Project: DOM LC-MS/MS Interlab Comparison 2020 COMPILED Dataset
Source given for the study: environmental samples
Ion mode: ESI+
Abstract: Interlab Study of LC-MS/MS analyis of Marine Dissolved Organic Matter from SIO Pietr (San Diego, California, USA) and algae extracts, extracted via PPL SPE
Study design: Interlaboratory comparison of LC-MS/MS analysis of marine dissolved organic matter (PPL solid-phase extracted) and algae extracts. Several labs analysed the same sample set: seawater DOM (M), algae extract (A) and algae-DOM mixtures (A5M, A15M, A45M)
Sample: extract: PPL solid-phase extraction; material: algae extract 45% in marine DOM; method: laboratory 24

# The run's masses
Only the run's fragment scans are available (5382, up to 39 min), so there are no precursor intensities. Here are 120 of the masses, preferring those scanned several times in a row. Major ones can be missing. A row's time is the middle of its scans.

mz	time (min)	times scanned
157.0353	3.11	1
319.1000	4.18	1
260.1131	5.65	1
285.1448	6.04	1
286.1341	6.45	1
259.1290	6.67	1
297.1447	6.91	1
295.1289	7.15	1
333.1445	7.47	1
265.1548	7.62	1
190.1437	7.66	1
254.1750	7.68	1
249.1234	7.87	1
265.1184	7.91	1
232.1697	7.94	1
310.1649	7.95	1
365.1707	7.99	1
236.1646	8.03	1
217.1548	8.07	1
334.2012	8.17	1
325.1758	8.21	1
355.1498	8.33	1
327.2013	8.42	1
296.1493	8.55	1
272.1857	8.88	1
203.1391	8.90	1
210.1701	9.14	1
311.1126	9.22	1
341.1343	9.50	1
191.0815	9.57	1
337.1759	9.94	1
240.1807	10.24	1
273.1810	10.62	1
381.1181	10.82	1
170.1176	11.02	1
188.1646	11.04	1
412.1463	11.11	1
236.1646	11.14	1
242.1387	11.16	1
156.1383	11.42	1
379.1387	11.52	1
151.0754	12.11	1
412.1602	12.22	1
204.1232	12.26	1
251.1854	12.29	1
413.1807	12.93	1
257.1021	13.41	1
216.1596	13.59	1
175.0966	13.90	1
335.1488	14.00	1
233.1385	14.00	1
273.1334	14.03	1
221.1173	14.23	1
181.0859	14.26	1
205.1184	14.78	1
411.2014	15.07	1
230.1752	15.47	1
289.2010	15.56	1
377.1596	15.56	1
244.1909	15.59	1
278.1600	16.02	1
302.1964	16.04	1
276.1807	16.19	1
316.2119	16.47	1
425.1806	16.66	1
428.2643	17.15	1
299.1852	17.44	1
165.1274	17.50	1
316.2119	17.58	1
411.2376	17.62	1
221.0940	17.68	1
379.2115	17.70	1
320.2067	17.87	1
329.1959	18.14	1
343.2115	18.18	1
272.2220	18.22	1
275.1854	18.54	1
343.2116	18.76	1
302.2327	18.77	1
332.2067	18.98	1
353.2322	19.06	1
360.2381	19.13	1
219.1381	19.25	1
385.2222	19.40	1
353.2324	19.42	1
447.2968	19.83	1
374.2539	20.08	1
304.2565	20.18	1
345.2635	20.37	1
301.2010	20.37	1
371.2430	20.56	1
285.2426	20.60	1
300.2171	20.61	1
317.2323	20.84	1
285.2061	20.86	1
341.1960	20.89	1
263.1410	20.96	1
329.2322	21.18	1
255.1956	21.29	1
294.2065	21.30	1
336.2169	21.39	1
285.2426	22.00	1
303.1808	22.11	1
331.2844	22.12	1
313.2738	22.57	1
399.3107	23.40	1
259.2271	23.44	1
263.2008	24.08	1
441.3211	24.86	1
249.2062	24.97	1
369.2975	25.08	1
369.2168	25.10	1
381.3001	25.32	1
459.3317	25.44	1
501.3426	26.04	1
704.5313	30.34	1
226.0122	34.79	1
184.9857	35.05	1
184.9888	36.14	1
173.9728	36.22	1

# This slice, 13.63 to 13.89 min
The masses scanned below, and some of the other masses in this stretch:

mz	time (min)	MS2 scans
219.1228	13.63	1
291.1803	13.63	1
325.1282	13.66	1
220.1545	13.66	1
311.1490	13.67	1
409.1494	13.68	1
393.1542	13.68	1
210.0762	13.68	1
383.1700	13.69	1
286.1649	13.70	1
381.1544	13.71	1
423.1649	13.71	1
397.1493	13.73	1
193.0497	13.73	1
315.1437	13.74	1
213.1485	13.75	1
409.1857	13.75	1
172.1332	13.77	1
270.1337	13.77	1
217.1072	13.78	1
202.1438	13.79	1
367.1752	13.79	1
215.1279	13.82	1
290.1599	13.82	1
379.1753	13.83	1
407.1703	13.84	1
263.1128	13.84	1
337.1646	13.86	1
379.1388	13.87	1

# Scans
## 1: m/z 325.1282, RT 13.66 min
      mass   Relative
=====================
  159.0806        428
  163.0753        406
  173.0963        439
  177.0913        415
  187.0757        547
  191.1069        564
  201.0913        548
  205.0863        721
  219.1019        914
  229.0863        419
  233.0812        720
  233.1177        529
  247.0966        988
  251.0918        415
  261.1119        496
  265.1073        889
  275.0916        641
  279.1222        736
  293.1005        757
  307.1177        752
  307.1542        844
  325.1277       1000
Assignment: The ion is C16H21O7+. (p = 1.00).
Assigned peaks: m/z 325.1277 C16H21O7+ precursor; m/z 307.1177 C16H19O6+ (loss of H2O); m/z 279.1222 C15H19O5+ (loss of CH2O2); m/z 275.0916 C15H15O5+; m/z 265.1073 C14H17O5+ (loss of C2H4O2); m/z 261.1119 C15H17O4+ (loss of CH2O2 + H2O); m/z 251.0918 C13H15O5+ (loss of C3H6O2); m/z 247.0966 C14H15O4+ (loss of C2H6O3); m/z 233.1177 C14H17O3+ (loss of C2H4O4); m/z 233.0812 C13H13O4+ (loss of C3H8O3); m/z 229.0863 C14H13O3+; m/z 219.1019 C13H15O3+; m/z 205.0863 C12H13O3+; m/z 201.0913 C13H13O2+; m/z 191.1069 C12H15O2+; m/z 187.0757 C12H11O2+; m/z 177.0913 C11H13O2+; m/z 173.0963 C12H13O+; m/z 163.0753 C10H11O2+; m/z 159.0806 C11H11O+

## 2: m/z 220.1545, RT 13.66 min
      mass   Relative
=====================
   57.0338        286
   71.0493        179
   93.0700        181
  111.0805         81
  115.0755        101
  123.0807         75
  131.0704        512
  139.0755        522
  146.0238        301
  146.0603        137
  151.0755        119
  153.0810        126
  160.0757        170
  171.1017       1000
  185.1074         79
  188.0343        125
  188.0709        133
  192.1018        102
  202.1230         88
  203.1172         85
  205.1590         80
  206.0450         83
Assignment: Ion C10H22NO4+, likely [M+NH4]+ of C10H18O4; structure open. (p = 0.98).
Assigned peaks: m/z 171.1017 C9H15O3+; m/z 139.0755 C8H11O2+; m/z 131.0704 C6H11O3+ (loss of C4H11NO); m/z 123.0807 C8H11O+; m/z 115.0755 C6H11O2+; m/z 111.0805 C7H11O+; m/z 93.0700 C7H9+; m/z 71.0493 C4H7O+; m/z 57.0338 C3H5O+

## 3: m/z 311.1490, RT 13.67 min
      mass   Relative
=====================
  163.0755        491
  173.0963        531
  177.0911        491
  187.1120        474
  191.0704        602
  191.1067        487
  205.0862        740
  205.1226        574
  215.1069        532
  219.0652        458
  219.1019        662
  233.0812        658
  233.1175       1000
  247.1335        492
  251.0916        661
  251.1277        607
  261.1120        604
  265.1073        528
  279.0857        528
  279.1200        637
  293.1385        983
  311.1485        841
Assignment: Ion C16H23O6+, likely [M+H]+ of C16H22O6; structure open. (p = 0.97).
Assigned peaks: m/z 311.1485 C16H23O6+ precursor; m/z 293.1385 C16H21O5+ (loss of H2O); m/z 265.1073 C14H17O5+ (loss of C2H6O); m/z 261.1120 C15H17O4+; m/z 251.1277 C14H19O4+ (loss of C2H4O2); m/z 251.0916 C13H15O5+ (loss of C3H8O); m/z 247.1335 C15H19O3+ (loss of CH2O2 + H2O); m/z 233.1175 C14H17O3+ (loss of C2H6O3); m/z 233.0812 C13H13O4+; m/z 219.1019 C13H15O3+ (loss of C3H8O3); m/z 215.1069 C14H15O2+; m/z 205.1226 C13H17O2+; m/z 205.0862 C12H13O3+; m/z 191.1067 C12H15O2+; m/z 191.0704 C11H11O3+; m/z 187.1120 C13H15O+; m/z 177.0911 C11H13O2+; m/z 173.0963 C12H13O+; m/z 163.0755 C10H11O2+

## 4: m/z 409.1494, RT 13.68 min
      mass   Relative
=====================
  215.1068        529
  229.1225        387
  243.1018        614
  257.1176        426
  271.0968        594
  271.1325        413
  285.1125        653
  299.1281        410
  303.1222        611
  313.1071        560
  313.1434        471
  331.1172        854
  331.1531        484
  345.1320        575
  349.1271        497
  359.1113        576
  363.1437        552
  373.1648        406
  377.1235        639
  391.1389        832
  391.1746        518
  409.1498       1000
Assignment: Ion C20H25O9+, likely [M+H]+ of C20H24O9; structure open. (p = 0.95).
Assigned peaks: m/z 409.1498 C20H25O9+ precursor; m/z 391.1389 C20H23O8+ (loss of H2O); m/z 377.1235 C19H21O8+ (loss of CH4O); m/z 363.1437 C19H23O7+ (loss of CH2O2); m/z 331.1172 C18H19O6+ (loss of C2H6O3); m/z 313.1434 C19H21O4+ (loss of CH4O5); m/z 313.1071 C18H17O5+; m/z 303.1222 C17H19O5+; m/z 299.1281 C18H19O4+; m/z 285.1125 C17H17O4+; m/z 271.1325 C17H19O3+; m/z 271.0968 C16H15O4+; m/z 257.1176 C16H17O3+; m/z 243.1018 C15H15O3+; m/z 229.1225 C15H17O2+; m/z 215.1068 C14H15O2+

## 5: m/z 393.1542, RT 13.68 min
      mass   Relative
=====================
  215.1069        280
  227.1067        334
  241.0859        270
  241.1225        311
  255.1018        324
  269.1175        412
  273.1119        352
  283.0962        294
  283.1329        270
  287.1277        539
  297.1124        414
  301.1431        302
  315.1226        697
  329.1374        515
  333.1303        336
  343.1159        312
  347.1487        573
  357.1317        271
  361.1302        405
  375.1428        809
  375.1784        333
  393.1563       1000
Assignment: Ion C20H25O8+, likely [M+H]+ of C20H24O8; structure open. (p = 0.92).
Assigned peaks: m/z 393.1563 C20H25O8+ precursor; m/z 347.1487 C19H23O6+ (loss of CH2O2); m/z 315.1226 C18H19O5+ (loss of C2H6O3); m/z 301.1431 C18H21O4+ (loss of C2H4O4); m/z 297.1124 C18H17O4+; m/z 287.1277 C17H19O4+; m/z 283.1329 C18H19O3+; m/z 283.0962 C17H15O4+; m/z 273.1119 C16H17O4+; m/z 269.1175 C17H17O3+; m/z 255.1018 C16H15O3+; m/z 241.1225 C16H17O2+; m/z 241.0859 C15H13O3+; m/z 227.1067 C15H15O2+; m/z 215.1069 C14H15O2+

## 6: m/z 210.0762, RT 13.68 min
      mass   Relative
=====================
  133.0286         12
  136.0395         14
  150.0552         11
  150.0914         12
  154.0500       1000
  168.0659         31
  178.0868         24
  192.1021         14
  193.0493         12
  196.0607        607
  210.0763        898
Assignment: The ion is C10H12NO4+. (p = 0.99).
Assigned peaks: m/z 210.0763 C10H12NO4+ precursor; m/z 196.0607 C9H10NO4+ (loss of CH2); m/z 154.0500 C7H8NO3+ (loss of C3H4O)

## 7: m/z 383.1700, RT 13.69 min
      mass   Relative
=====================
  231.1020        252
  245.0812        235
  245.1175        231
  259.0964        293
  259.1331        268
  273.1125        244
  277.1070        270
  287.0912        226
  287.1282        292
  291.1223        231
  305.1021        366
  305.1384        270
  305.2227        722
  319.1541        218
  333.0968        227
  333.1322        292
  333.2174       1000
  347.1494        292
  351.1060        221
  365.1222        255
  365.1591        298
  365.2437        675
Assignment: Ion C19H27O8+, likely [M+H]+ of C19H26O8; structure open. (p = 0.81).
Assigned peaks: m/z 365.1591 C19H25O7+ (loss of H2O); m/z 347.1494 C19H23O6+ (loss of 2 H2O); m/z 319.1541 C18H23O5+ (loss of CH2O2 + H2O); m/z 305.1384 C17H21O5+ (loss of C2H6O3); m/z 305.1021 C16H17O6+; m/z 291.1223 C16H19O5+ (loss of C3H8O3); m/z 287.1282 C17H19O4+; m/z 287.0912 C16H15O5+; m/z 277.1070 C15H17O5+; m/z 273.1125 C16H17O4+; m/z 259.1331 C16H19O3+; m/z 245.1175 C15H17O3+; m/z 231.1020 C14H15O3+

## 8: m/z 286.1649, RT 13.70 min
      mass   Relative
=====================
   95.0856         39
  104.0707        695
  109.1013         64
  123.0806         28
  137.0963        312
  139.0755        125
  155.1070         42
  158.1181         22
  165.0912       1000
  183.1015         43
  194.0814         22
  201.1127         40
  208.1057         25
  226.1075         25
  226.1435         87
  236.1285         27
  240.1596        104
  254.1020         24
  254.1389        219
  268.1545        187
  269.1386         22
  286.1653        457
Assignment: The ion is C14H24NO5+. (p = 0.99).
Assigned peaks: m/z 286.1653 C14H24NO5+ precursor; m/z 268.1545 C14H22NO4+ (loss of H2O); m/z 254.1389 C13H20NO4+ (loss of CH4O); m/z 240.1596 C13H22NO3+ (loss of CH2O2); m/z 226.1435 C12H20NO3+ (loss of C2H4O2); m/z 201.1127 C10H17O4+ (loss of C4H7NO); m/z 183.1015 C10H15O3+; m/z 165.0912 C10H13O2+; m/z 155.1070 C9H15O2+; m/z 139.0755 C8H11O2+; m/z 137.0963 C9H13O+; m/z 109.1013 C8H13+; m/z 104.0707 C4H10NO2+

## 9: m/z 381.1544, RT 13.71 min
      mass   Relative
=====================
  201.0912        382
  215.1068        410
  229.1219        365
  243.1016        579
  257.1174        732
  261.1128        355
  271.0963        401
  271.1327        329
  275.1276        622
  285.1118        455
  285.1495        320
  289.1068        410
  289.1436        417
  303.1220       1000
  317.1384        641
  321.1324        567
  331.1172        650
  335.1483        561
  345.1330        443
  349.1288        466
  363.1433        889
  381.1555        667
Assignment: Ion C19H25O8+, likely [M+H]+ of C19H24O8; structure open. (p = 0.96).
Assigned peaks: m/z 381.1555 C19H25O8+ precursor; m/z 363.1433 C19H23O7+ (loss of H2O); m/z 349.1288 C18H21O7+ (loss of CH4O); m/z 345.1330 C19H21O6+ (loss of 2 H2O); m/z 335.1483 C18H23O6+ (loss of CH2O2); m/z 331.1172 C18H19O6+; m/z 317.1384 C18H21O5+ (loss of CH2O2 + H2O); m/z 289.1436 C17H21O4+ (loss of C2H4O4); m/z 289.1068 C16H17O5+ (loss of C3H8O3); m/z 285.1495 C18H21O3+ (loss of CH4O5); m/z 285.1118 C17H17O4+; m/z 275.1276 C16H19O4+; m/z 271.1327 C17H19O3+; m/z 271.0963 C16H15O4+; m/z 261.1128 C15H17O4+; m/z 257.1174 C16H17O3+; m/z 243.1016 C15H15O3+; m/z 229.1219 C15H17O2+; m/z 215.1068 C14H15O2+; m/z 201.0912 C13H13O2+

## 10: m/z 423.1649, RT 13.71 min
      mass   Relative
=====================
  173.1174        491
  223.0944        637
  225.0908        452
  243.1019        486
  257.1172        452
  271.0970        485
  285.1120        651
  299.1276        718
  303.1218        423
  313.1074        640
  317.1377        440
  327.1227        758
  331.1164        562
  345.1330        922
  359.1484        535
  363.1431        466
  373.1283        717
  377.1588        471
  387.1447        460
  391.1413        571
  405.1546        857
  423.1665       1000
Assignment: Ion C21H27O9+, likely [M+H]+ of C21H26O9; structure open. (p = 0.87).
Assigned peaks: m/z 423.1665 C21H27O9+ precursor; m/z 405.1546 C21H25O8+ (loss of H2O); m/z 387.1447 C21H23O7+ (loss of 2 H2O); m/z 373.1283 C20H21O7+; m/z 359.1484 C20H23O6+ (loss of CH2O2 + H2O); m/z 345.1330 C19H21O6+ (loss of C2H6O3); m/z 327.1227 C19H19O5+; m/z 313.1074 C18H17O5+; m/z 299.1276 C18H19O4+; m/z 285.1120 C17H17O4+; m/z 271.0970 C16H15O4+; m/z 257.1172 C16H17O3+; m/z 243.1019 C15H15O3+; m/z 225.0908 C15H13O2+; m/z 173.1174 C9H17O3+

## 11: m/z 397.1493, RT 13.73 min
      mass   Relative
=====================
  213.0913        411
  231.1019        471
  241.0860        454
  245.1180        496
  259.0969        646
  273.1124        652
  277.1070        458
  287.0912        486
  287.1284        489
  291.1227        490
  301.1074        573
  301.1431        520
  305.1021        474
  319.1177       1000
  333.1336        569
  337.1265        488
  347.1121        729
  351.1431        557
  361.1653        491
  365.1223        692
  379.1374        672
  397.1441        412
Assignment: Ion C19H25O9+, likely [M+H]+ of C19H24O9; structure open. (p = 0.96).
Assigned peaks: m/z 347.1121 C18H19O7+; m/z 333.1336 C18H21O6+ (loss of CH2O2 + H2O); m/z 319.1177 C17H19O6+ (loss of C2H6O3); m/z 305.1021 C16H17O6+ (loss of C3H8O3); m/z 301.1431 C18H21O4+ (loss of CH4O5); m/z 301.1074 C17H17O5+; m/z 291.1227 C16H19O5+; m/z 287.1284 C17H19O4+; m/z 287.0912 C16H15O5+; m/z 277.1070 C15H17O5+; m/z 273.1124 C16H17O4+; m/z 259.0969 C15H15O4+; m/z 245.1180 C15H17O3+; m/z 231.1019 C14H15O3+; m/z 213.0913 C14H13O2+

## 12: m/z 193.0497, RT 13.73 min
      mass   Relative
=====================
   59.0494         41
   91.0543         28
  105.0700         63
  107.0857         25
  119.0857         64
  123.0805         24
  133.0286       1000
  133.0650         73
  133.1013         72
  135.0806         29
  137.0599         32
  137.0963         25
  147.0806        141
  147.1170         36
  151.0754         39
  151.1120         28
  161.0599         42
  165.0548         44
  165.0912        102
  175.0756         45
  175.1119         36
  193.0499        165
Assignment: The ion is C10H9O4+. (p = 0.99).
Assigned peaks: m/z 193.0499 C10H9O4+ precursor; m/z 165.0548 C9H9O3+ (loss of CO); m/z 133.0286 C8H5O2+ (loss of C2H4O2); m/z 105.0700 C8H9+ (loss of C2O4)

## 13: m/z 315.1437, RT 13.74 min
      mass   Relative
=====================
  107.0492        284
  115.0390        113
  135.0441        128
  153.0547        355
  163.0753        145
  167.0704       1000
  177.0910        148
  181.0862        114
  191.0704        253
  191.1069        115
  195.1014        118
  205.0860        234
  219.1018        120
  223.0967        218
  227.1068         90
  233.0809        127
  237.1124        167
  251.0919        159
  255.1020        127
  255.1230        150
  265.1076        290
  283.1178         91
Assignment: The ion is C15H23O7+. (p = 0.95).
Assigned peaks: m/z 283.1178 C14H19O6+ (loss of CH4O); m/z 265.1076 C14H17O5+; m/z 255.1230 C13H19O5+ (loss of C2H4O2); m/z 251.0919 C13H15O5+; m/z 237.1124 C13H17O4+ (loss of C2H6O3); m/z 233.0809 C13H13O4+; m/z 223.0967 C12H15O4+ (loss of C3H8O3); m/z 219.1018 C13H15O3+; m/z 205.0860 C12H13O3+; m/z 195.1014 C11H15O3+; m/z 191.1069 C12H15O2+; m/z 181.0862 C10H13O3+; m/z 177.0910 C11H13O2+; m/z 167.0704 C9H11O3+; m/z 163.0753 C10H11O2+; m/z 153.0547 C8H9O3+; m/z 135.0441 C8H7O2+; m/z 115.0390 C5H7O3+; m/z 107.0492 C7H7O+

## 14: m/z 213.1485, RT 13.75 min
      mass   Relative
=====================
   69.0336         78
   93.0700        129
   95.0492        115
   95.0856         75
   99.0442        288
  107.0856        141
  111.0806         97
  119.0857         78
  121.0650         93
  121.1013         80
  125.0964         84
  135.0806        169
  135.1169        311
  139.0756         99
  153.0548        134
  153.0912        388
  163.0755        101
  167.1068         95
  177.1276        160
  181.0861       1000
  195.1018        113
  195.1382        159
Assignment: Ion C12H21O3+, likely [M+H]+ of C12H20O3; structure open. (p = 0.78).
Assigned peaks: m/z 195.1382 C12H19O2+ (loss of H2O); m/z 177.1276 C12H17O+ (loss of 2 H2O); m/z 167.1068 C10H15O2+ (loss of C2H6O); m/z 153.0912 C9H13O2+ (loss of C3H8O); m/z 139.0756 C8H11O2+ (loss of C4H10O); m/z 135.1169 C10H15+ (loss of C2H6O3); m/z 135.0806 C9H11O+; m/z 125.0964 C8H13O+ (loss of C4H8O2); m/z 121.1013 C9H13+ (loss of C3H8O3); m/z 119.0857 C9H11+; m/z 111.0806 C7H11O+; m/z 107.0856 C8H11+; m/z 99.0442 C5H7O2+; m/z 95.0856 C7H11+; m/z 95.0492 C6H7O+; m/z 93.0700 C7H9+; m/z 69.0336 C4H5O+

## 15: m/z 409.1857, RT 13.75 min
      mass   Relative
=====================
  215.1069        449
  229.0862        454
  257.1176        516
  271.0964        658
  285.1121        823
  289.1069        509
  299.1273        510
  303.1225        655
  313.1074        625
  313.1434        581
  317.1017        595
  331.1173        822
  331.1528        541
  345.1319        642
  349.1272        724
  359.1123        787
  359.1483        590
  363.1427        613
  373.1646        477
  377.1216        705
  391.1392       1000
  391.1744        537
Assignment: Ion C21H29O8+, likely [M+H]+ of C21H28O8; structure open. (p = 0.90).
Assigned peaks: m/z 373.1646 C21H25O6+ (loss of 2 H2O); m/z 359.1483 C20H23O6+; m/z 331.1173 C18H19O6+; m/z 313.1434 C19H21O4+; m/z 313.1074 C18H17O5+; m/z 303.1225 C17H19O5+; m/z 299.1273 C18H19O4+; m/z 289.1069 C16H17O5+; m/z 257.1176 C16H17O3+; m/z 229.0862 C14H13O3+; m/z 215.1069 C14H15O2+

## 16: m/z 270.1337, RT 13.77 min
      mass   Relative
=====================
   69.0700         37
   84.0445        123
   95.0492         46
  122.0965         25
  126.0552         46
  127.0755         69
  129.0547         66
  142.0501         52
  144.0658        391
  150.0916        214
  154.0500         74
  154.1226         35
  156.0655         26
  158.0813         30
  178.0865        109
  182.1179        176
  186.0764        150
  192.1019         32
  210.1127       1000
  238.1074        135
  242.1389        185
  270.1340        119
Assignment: The ion is C13H20NO5+. (p = 0.99). Class: Carboxylic acids and derivatives.
Assigned peaks: m/z 270.1340 C13H20NO5+ precursor; m/z 242.1389 C12H20NO4+ (loss of CO); m/z 238.1074 C12H16NO4+ (loss of CH4O); m/z 210.1127 C11H16NO3+ (loss of C2H4O2); m/z 186.0764 C8H12NO4+ (loss of C5H8O); m/z 182.1179 C10H16NO2+ (loss of C3H4O3); m/z 178.0865 C10H12NO2+ (loss of C3H8O3); m/z 154.0500 C7H8NO3+; m/z 150.0916 C9H12NO+; m/z 144.0658 C6H10NO3+; m/z 142.0501 C6H8NO3+; m/z 129.0547 C6H9O3+; m/z 127.0755 C7H11O2+; m/z 126.0552 C6H8NO2+; m/z 95.0492 C6H7O+; m/z 84.0445 C4H6NO+

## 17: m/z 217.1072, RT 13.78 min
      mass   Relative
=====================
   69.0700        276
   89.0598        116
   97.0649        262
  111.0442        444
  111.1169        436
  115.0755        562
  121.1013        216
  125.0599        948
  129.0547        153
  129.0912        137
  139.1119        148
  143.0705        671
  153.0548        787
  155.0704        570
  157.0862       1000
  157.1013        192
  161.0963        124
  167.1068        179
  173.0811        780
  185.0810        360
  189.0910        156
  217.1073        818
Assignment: Tentative composition C10H17O5+. (p = 0.81).
Assigned peaks: m/z 217.1073 C10H17O5+ precursor; m/z 185.0810 C9H13O4+ (loss of CH4O); m/z 173.0811 C8H13O4+ (loss of C2H4O); m/z 157.0862 C8H13O3+ (loss of C2H4O2); m/z 155.0704 C8H11O3+ (loss of C2H6O2); m/z 153.0548 C8H9O3+; m/z 143.0705 C7H11O3+ (loss of C3H6O2); m/z 139.1119 C9H15O+ (loss of CH2O4); m/z 129.0912 C7H13O2+ (loss of C3H4O3); m/z 129.0547 C6H9O3+ (loss of C4H8O2); m/z 125.0599 C7H9O2+ (loss of C3H8O3); m/z 121.1013 C9H13+ (loss of CH4O5); m/z 115.0755 C6H11O2+; m/z 111.1169 C8H15+; m/z 111.0442 C6H7O2+; m/z 97.0649 C6H9O+; m/z 89.0598 C4H9O2+; m/z 69.0700 C5H9+

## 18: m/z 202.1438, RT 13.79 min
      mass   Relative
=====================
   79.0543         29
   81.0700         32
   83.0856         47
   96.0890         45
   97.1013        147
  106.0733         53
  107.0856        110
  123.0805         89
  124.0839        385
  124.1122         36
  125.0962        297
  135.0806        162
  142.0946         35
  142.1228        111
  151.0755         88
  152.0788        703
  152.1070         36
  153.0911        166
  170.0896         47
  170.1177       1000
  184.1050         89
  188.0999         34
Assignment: Ion C10H20NO3+, likely [M+H]+ of C10H19NO3; structure open. (p = 0.75).
Assigned peaks: m/z 170.1177 C9H16NO2+ (loss of CH4O); m/z 153.0911 C9H13O2+; m/z 142.1228 C8H16NO+ (loss of C2H4O2); m/z 135.0806 C9H11O+; m/z 125.0962 C8H13O+ (loss of C2H7NO2); m/z 123.0805 C8H11O+; m/z 107.0856 C8H11+; m/z 97.1013 C7H13+; m/z 83.0856 C6H11+
Chance of each structure for C10H19NO3 [M+H]+: methyl 9-amino-9-oxononanoate, COC(=O)CCCCCCCC(N)=O 27%; none of these 73%

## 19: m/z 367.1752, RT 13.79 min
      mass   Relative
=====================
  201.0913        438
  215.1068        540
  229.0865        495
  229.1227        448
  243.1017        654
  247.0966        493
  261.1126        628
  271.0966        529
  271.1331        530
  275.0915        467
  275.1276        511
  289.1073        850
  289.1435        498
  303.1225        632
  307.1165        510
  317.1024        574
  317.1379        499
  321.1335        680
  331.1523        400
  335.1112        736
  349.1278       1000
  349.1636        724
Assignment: Ion C19H27O7+, likely [M+H]+ of C19H26O7; structure open. (p = 0.87).
Assigned peaks: m/z 321.1335 C17H21O6+ (loss of C2H6O); m/z 317.1379 C18H21O5+; m/z 303.1225 C17H19O5+; m/z 289.1435 C17H21O4+ (loss of C2H6O3); m/z 289.1073 C16H17O5+; m/z 275.1276 C16H19O4+ (loss of C3H8O3); m/z 271.1331 C17H19O3+; m/z 271.0966 C16H15O4+; m/z 261.1126 C15H17O4+; m/z 247.0966 C14H15O4+; m/z 229.1227 C15H17O2+; m/z 215.1068 C14H15O2+; m/z 201.0913 C13H13O2+

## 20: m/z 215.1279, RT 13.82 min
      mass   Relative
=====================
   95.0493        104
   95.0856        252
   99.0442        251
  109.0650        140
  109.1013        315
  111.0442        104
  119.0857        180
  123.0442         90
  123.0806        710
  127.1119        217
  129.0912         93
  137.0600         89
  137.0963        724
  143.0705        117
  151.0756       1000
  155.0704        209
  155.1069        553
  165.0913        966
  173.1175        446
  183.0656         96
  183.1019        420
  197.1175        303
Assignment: The ion is C11H19O4+. (p = 1.00).
Assigned peaks: m/z 197.1175 C11H17O3+ (loss of H2O); m/z 183.1019 C10H15O3+ (loss of CH4O); m/z 173.1175 C9H17O3+ (loss of C2H2O); m/z 165.0913 C10H13O2+; m/z 155.1069 C9H15O2+ (loss of C2H4O2); m/z 155.0704 C8H11O3+ (loss of C3H8O); m/z 151.0756 C9H11O2+; m/z 143.0705 C7H11O3+ (loss of C4H8O); m/z 137.0963 C9H13O+ (loss of C2H6O3); m/z 137.0600 C8H9O2+; m/z 129.0912 C7H13O2+ (loss of C4H6O2); m/z 127.1119 C8H15O+ (loss of C3H4O3); m/z 123.0806 C8H11O+ (loss of C3H8O3); m/z 119.0857 C9H11+; m/z 111.0442 C6H7O2+; m/z 109.1013 C8H13+; m/z 109.0650 C7H9O+; m/z 99.0442 C5H7O2+; m/z 95.0856 C7H11+; m/z 95.0493 C6H7O+

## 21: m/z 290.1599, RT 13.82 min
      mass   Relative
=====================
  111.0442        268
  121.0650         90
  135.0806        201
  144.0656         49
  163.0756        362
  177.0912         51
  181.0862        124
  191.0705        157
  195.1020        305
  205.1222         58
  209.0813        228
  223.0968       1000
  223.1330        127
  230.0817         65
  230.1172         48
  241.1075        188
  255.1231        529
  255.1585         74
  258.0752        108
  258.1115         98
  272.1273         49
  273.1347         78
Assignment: Ion C13H24NO6+, likely [M+NH4]+ of C13H20O6; structure open. (p = 0.98).
Assigned peaks: m/z 255.1231 C13H19O5+ (loss of H2O + NH3); m/z 241.1075 C12H17O5+; m/z 223.0968 C12H15O4+; m/z 209.0813 C11H13O4+; m/z 195.1020 C11H15O3+; m/z 191.0705 C11H11O3+; m/z 181.0862 C10H13O3+; m/z 177.0912 C11H13O2+; m/z 163.0756 C10H11O2+; m/z 135.0806 C9H11O+; m/z 121.0650 C8H9O+; m/z 111.0442 C6H7O2+

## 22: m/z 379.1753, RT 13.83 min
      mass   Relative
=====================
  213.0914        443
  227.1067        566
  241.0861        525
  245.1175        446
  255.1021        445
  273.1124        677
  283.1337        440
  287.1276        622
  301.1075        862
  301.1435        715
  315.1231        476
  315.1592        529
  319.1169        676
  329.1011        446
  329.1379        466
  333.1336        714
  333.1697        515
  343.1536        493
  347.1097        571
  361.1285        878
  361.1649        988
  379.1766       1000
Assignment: Ion C20H27O7+, likely [M+H]+ of C20H26O7; structure open. (p = 0.95).
Assigned peaks: m/z 379.1766 C20H27O7+ precursor; m/z 361.1649 C20H25O6+ (loss of H2O); m/z 343.1536 C20H23O5+ (loss of 2 H2O); m/z 333.1697 C19H25O5+ (loss of CH2O2); m/z 333.1336 C18H21O6+ (loss of C2H6O); m/z 329.1379 C19H21O5+; m/z 315.1592 C19H23O4+ (loss of CH2O2 + H2O); m/z 315.1231 C18H19O5+; m/z 301.1435 C18H21O4+ (loss of C2H6O3); m/z 301.1075 C17H17O5+; m/z 287.1276 C17H19O4+ (loss of C3H8O3); m/z 283.1337 C18H19O3+; m/z 273.1124 C16H17O4+; m/z 245.1175 C15H17O3+; m/z 227.1067 C15H15O2+; m/z 213.0914 C14H13O2+

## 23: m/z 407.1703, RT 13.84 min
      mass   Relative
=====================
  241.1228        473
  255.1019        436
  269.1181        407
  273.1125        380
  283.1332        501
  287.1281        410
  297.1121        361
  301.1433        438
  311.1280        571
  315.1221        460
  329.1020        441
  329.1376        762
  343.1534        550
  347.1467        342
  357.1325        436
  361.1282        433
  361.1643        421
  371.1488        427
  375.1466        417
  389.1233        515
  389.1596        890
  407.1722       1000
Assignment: Ion C21H27O8+, likely [M+H]+ of C21H26O8; structure open. (p = 0.86).
Assigned peaks: m/z 407.1722 C21H27O8+ precursor; m/z 389.1596 C21H25O7+ (loss of H2O); m/z 371.1488 C21H23O6+ (loss of 2 H2O); m/z 361.1643 C20H25O6+ (loss of CH2O2); m/z 361.1282 C19H21O7+ (loss of C2H6O); m/z 329.1020 C18H17O6+; m/z 315.1221 C18H19O5+ (loss of C3H8O3); m/z 311.1280 C19H19O4+; m/z 301.1433 C18H21O4+; m/z 297.1121 C18H17O4+; m/z 287.1281 C17H19O4+; m/z 283.1332 C18H19O3+; m/z 273.1125 C16H17O4+; m/z 269.1181 C17H17O3+; m/z 255.1019 C16H15O3+; m/z 241.1228 C16H17O2+

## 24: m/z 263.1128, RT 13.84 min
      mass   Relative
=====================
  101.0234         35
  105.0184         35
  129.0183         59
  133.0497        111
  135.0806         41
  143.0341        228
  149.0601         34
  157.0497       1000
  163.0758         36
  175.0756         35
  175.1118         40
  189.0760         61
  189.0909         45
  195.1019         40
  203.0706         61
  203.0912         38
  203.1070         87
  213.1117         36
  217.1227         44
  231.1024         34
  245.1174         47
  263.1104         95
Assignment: Ion C11H19O7+, likely [M+H]+ of C11H18O7; structure open. (p = 0.99). Class: Carboxylic acids and derivatives.
Assigned peaks: m/z 263.1104 C11H19O7+ precursor; m/z 189.0760 C8H13O5+ (loss of C3H6O2); m/z 157.0497 C7H9O4+; m/z 143.0341 C6H7O4+; m/z 135.0806 C9H11O+; m/z 133.0497 C5H9O4+; m/z 129.0183 C5H5O4+

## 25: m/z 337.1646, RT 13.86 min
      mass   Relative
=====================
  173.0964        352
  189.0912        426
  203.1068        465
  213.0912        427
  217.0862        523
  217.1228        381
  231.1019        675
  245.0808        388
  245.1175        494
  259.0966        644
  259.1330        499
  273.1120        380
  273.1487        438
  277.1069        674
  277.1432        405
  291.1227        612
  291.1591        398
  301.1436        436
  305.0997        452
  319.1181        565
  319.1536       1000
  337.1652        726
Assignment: The ion is C18H25O6+. (p = 0.99).
Assigned peaks: m/z 337.1652 C18H25O6+ precursor; m/z 319.1536 C18H23O5+ (loss of H2O); m/z 301.1436 C18H21O4+ (loss of 2 H2O); m/z 291.1591 C17H23O4+ (loss of CH2O2); m/z 291.1227 C16H19O5+ (loss of C2H6O); m/z 277.1432 C16H21O4+ (loss of C2H4O2); m/z 277.1069 C15H17O5+ (loss of C3H8O); m/z 273.1487 C17H21O3+ (loss of CH2O2 + H2O); m/z 273.1120 C16H17O4+; m/z 259.1330 C16H19O3+ (loss of C2H6O3); m/z 259.0966 C15H15O4+; m/z 245.1175 C15H17O3+ (loss of C3H8O3); m/z 231.1019 C14H15O3+; m/z 217.1228 C14H17O2+; m/z 217.0862 C13H13O3+; m/z 203.1068 C13H15O2+; m/z 189.0912 C12H13O2+; m/z 173.0964 C12H13O+

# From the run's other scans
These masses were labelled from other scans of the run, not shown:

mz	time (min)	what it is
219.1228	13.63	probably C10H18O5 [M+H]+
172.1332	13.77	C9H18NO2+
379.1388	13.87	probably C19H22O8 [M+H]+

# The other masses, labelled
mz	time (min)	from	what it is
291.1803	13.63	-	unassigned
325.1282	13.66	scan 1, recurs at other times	C16H21O7+ (perhaps background, or a peak's tail)
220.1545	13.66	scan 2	probably C10H18O4 [M+NH4]+
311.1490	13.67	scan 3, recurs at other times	probably C16H22O6 [M+H]+ (perhaps background, or a peak's tail)
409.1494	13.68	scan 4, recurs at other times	probably C20H24O9 [M+H]+ (perhaps background, or a peak's tail)
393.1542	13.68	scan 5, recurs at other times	probably C20H24O8 [M+H]+ (perhaps background, or a peak's tail)
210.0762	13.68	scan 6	C10H12NO4+
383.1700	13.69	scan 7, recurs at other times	probably C19H26O8 [M+H]+ (perhaps background, or a peak's tail)
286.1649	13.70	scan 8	C14H24NO5+
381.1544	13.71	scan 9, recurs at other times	probably C19H24O8 [M+H]+ (perhaps background, or a peak's tail)
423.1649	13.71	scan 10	probably C21H26O9 [M+H]+
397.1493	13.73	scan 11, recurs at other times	probably C19H24O9 [M+H]+ (perhaps background, or a peak's tail)
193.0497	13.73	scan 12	C10H9O4+
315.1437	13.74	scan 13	C15H23O7+
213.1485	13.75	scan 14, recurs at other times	probably C12H20O3 [M+H]+ (perhaps background, or a peak's tail)
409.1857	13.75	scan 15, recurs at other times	probably C21H28O8 [M+H]+ (perhaps background, or a peak's tail)
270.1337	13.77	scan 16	C13H20NO5+
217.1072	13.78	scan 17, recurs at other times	tentatively C10H17O5+ (perhaps background, or a peak's tail)
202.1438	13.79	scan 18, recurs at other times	probably C10H19NO3 [M+H]+ (perhaps background, or a peak's tail)
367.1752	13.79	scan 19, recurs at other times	probably C19H26O7 [M+H]+ (perhaps background, or a peak's tail)
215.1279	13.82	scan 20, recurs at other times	C11H19O4+ (perhaps background, or a peak's tail)
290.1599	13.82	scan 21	probably C13H20O6 [M+NH4]+
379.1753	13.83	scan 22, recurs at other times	probably C20H26O7 [M+H]+ (perhaps background, or a peak's tail)
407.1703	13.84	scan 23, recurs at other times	probably C21H26O8 [M+H]+ (perhaps background, or a peak's tail)
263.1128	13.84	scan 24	probably C11H18O7 [M+H]+
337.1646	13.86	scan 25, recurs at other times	C18H25O6+ (perhaps background, or a peak's tail)